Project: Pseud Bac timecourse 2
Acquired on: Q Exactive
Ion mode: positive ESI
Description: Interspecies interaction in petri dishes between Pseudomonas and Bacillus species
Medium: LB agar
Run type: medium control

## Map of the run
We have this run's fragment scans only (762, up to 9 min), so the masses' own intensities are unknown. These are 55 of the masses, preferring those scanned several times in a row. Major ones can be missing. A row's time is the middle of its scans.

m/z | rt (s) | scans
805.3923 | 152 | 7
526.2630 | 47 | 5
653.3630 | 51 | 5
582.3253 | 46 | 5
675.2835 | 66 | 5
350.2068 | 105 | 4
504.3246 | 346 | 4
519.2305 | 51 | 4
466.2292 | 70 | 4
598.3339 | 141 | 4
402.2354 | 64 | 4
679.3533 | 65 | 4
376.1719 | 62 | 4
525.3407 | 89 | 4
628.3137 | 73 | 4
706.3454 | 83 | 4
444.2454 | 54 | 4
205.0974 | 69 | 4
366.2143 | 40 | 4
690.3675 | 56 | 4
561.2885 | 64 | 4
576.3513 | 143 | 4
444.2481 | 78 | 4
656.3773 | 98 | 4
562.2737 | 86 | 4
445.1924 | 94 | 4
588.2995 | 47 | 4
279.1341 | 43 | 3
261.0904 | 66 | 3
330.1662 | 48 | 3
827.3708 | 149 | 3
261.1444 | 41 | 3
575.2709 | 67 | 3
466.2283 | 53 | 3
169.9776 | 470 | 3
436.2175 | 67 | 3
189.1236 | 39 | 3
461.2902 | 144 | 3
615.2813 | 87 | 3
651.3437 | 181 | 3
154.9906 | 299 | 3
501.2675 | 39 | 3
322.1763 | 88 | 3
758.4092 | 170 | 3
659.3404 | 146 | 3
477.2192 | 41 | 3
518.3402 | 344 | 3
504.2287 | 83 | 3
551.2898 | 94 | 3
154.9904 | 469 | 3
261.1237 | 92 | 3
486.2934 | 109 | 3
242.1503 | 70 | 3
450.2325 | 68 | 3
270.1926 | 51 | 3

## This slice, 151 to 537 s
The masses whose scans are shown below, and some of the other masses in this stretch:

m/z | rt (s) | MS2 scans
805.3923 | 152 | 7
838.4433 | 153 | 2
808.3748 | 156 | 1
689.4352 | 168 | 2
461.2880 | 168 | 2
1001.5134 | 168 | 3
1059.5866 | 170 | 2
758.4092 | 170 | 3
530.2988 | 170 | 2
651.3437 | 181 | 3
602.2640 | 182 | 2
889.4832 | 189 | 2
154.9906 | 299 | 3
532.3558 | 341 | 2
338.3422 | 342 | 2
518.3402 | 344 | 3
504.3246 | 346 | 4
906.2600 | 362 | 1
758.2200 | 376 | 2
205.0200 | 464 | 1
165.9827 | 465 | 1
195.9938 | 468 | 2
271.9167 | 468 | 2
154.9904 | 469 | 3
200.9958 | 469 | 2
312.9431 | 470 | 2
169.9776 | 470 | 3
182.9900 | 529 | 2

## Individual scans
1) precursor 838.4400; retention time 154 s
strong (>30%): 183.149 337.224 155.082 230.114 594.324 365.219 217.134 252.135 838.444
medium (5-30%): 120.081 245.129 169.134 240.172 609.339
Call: Small ions: 169.134 C9H17N2O+, 155.082 C7H11N2O2+, 120.081 C8H10N+. Formula: undetermined. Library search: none.

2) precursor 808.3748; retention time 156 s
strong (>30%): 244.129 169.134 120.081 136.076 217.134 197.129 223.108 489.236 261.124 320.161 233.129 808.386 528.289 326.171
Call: Small ions: 169.134 C9H17N2O+, 136.076 C8H10NO+, 120.081 C8H10N+. Formula: undetermined. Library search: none.

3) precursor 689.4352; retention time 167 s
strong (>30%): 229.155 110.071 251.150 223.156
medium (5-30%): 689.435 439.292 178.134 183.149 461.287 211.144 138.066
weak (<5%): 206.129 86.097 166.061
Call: Tentatively CC(C)CC(NC(=O)C1CCCN1C(=O)C(CC(C)C)NC(=O)C1CCCN1C(=O)C(CC(C)C)NC(=O)C(N)Cc1cnc[nH]1)C(=O)O or a related isomer (C34H56N8O7, [M+H]+). (p = 0.51).
Peak assignments: m/z 86.097 C5H12N+; m/z 110.071 C5H8N3+; m/z 138.066 C6H8N3O+; m/z 178.134 C10H16N3+; m/z 183.149 C10H19N2O+; m/z 206.129 C11H16N3O+; m/z 211.144 C11H19N2O2+; m/z 223.156 C11H19N4O+; m/z 229.155 C11H21N2O3+; m/z 251.150 C12H19N4O2+; m/z 461.287 C23H37N6O4+; m/z 689.435 C34H57N8O7+ precursor
Structure candidates for C34H56N8O7 [M+H]+, most likely first: CC(C)CC(NC(=O)C1CCCN1C(=O)C(CC(C)C)NC(=O)C1CCCN1C(=O)C(CC(C)C)NC(=O)C(N)Cc1cnc[nH]1)C(=O)O, p=31%; CC(C)CC(N)C(=O)NC(Cc1cnc[nH]1)C(=O)NC(CC(C)C)C(=O)N1CCCC1C(=O)NC(CC(C)C)C(=O)N1CCCC1C(=O)O, p=4%; none of these, p=65%

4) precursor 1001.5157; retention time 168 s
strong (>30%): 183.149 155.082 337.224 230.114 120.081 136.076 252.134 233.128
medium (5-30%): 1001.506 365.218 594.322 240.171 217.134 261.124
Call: Tentatively CCC(C)C(NC(=O)C1CCCN1C(=O)CNC(=O)C1CCCN1C(=O)C(Cc1ccccc1)NC(=O)C1CCCN1C(=O)C(N)Cc1ccc(O)cc1)C(=O)N1CCCC1C(=O)NC(CC(N)=O)C(=O)O or a related isomer (C50H68N10O12, [M+H]+). (p = 0.52).
Peak assignments: m/z 120.081 C8H10N+; m/z 136.076 C8H10NO+; m/z 155.082 C7H11N2O2+; m/z 183.149 C10H19N2O+; m/z 217.134 C13H17N2O+; m/z 230.114 C9H16N3O4+; m/z 233.128 C13H17N2O2+; m/z 240.171 C12H22N3O2+; m/z 252.134 C12H18N3O3+; m/z 261.124 C14H17N2O3+; m/z 1001.506 C50H69N10O12+ precursor
Structure candidates for C50H68N10O12 [M+H]+, most likely first: CCC(C)C(NC(=O)C1CCCN1C(=O)CNC(=O)C1CCCN1C(=O)C(Cc1ccccc1)NC(=O)C1CCCN1C(=O)C(N)Cc1ccc(O)cc1)C(=O)N1CCCC1C(=O)NC(CC(N)=O)C(=O)O, p=39%; none of these, p=61%

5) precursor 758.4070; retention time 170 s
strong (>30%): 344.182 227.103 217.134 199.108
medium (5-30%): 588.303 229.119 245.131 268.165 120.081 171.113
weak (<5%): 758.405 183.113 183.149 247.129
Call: Ion C37H56N7O10+, likely [M+H]+ of C37H55N7O10; structure open. (p = 0.85). Class: Carboxylic acids and derivatives.
Peak assignments: m/z 120.081 C8H10N+; m/z 171.113 C8H15N2O2+; m/z 183.113 C9H15N2O2+; m/z 183.149 C10H19N2O+; m/z 199.108 C9H15N2O3+; m/z 217.134 C13H17N2O+; m/z 227.103 C10H15N2O4+; m/z 229.119 C10H17N2O4+; m/z 247.129 C10H19N2O5+; m/z 268.165 C13H22N3O3+; m/z 588.303 C29H42N5O8+ (C8H14N2O2 lost); m/z 758.405 C37H56N7O10+ precursor
Structure candidates for C37H55N7O10 [M+H]+, most likely first: CC(NC(=O)C(N)C(C)C)C(=O)N1CCCC1C(=O)NC(Cc1ccccc1)C(=O)N1CCCC1C(=O)NC(CCC(=O)O)C(=O)NC(C(=O)O)C(C)C (in silico), p=22%; none of these, p=78%

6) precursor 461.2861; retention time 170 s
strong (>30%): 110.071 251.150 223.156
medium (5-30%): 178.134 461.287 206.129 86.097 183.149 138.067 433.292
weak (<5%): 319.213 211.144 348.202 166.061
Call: Small ions: 110.071 C5H8N3+, 86.097 C5H12N+. Formula: undetermined. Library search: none.

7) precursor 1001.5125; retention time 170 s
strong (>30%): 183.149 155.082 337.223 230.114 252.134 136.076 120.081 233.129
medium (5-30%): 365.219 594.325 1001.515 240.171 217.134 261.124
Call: Tentatively CCC(C)C(NC(=O)C1CCCN1C(=O)CNC(=O)C1CCCN1C(=O)C(Cc1ccccc1)NC(=O)C1CCCN1C(=O)C(N)Cc1ccc(O)cc1)C(=O)N1CCCC1C(=O)NC(CC(N)=O)C(=O)O or a related isomer (C50H68N10O12, [M+H]+). (p = 0.52).
Peak assignments: m/z 120.081 C8H10N+; m/z 136.076 C8H10NO+; m/z 155.082 C7H11N2O2+; m/z 183.149 C10H19N2O+; m/z 217.134 C13H17N2O+; m/z 233.129 C13H17N2O2+; m/z 240.171 C12H22N3O2+; m/z 252.134 C12H18N3O3+; m/z 261.124 C14H17N2O3+; m/z 1001.515 C50H69N10O12+ precursor
Structure candidates for C50H68N10O12 [M+H]+, most likely first: CCC(C)C(NC(=O)C1CCCN1C(=O)CNC(=O)C1CCCN1C(=O)C(Cc1ccccc1)NC(=O)C1CCCN1C(=O)C(N)Cc1ccc(O)cc1)C(=O)N1CCCC1C(=O)NC(CC(N)=O)C(=O)O, p=39%; none of these, p=61%

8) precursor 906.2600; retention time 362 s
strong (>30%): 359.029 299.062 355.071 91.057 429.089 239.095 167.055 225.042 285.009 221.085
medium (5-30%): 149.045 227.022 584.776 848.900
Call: Likely siloxane background ion. (p = 0.95)

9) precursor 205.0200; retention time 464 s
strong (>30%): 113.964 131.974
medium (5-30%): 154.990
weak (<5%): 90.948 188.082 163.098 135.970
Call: Likely inorganic or metal-containing ion. (p = 0.80)

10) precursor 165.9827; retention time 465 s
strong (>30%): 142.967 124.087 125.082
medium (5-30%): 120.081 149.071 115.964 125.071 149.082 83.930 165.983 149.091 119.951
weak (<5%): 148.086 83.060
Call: Likely inorganic or metal-containing ion. (p = 0.80)

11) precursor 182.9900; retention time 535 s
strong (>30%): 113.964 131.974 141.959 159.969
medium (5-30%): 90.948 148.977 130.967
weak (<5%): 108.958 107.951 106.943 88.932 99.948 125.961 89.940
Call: Likely inorganic or metal-containing ion. (p = 0.80)

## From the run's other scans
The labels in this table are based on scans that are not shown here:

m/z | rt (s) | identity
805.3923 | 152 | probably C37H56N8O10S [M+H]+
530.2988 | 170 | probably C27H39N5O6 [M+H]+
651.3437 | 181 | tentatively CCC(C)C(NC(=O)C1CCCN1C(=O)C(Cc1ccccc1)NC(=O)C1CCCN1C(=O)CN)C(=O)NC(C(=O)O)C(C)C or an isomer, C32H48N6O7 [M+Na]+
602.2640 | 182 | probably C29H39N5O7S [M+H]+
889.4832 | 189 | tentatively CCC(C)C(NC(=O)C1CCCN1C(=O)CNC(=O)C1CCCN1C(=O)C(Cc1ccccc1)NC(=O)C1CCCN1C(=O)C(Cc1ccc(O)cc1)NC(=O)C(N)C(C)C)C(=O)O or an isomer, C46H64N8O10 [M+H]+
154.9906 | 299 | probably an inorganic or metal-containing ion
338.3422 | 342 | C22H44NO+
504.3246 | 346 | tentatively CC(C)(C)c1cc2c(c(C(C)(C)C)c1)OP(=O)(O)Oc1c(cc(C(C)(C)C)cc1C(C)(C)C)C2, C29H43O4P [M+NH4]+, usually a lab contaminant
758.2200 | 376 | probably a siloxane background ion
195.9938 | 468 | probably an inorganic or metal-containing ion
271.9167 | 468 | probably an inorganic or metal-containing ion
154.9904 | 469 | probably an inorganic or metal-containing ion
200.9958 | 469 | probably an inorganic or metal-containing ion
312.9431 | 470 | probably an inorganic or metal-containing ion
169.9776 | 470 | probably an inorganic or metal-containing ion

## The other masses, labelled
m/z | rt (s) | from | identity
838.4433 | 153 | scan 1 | unassigned
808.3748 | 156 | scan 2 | unassigned
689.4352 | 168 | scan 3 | tentatively CC(C)CC(NC(=O)C1CCCN1C(=O)C(CC(C)C)NC(=O)C1CCCN1C(=O)C(CC(C)C)NC(=O)C(N)Cc1cnc[nH]1)C(=O)O or an isomer, C34H56N8O7 [M+H]+
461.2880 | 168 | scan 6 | unassigned
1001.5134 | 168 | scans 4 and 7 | tentatively CCC(C)C(NC(=O)C1CCCN1C(=O)CNC(=O)C1CCCN1C(=O)C(Cc1ccccc1)NC(=O)C1CCCN1C(=O)C(N)Cc1ccc(O)cc1)C(=O)N1CCCC1C(=O)NC(CC(N)=O)C(=O)O or an isomer, C50H68N10O12 [M+H]+
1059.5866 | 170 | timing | probably [2M+H]+ of the molecule that gives 530.2988 (C27H39N5O6)
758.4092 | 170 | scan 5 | probably C37H55N7O10 [M+H]+
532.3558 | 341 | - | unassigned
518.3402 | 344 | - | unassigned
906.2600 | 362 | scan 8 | probably a siloxane background ion
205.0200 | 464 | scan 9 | probably an inorganic or metal-containing ion
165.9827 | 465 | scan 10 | probably an inorganic or metal-containing ion
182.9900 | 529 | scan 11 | probably an inorganic or metal-containing ion

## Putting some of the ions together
- At 170 s, 2 masses probably come from one molecule, C27H39N5O6: 530.2988 [M+H]+ and 1059.5866 [2M+H]+.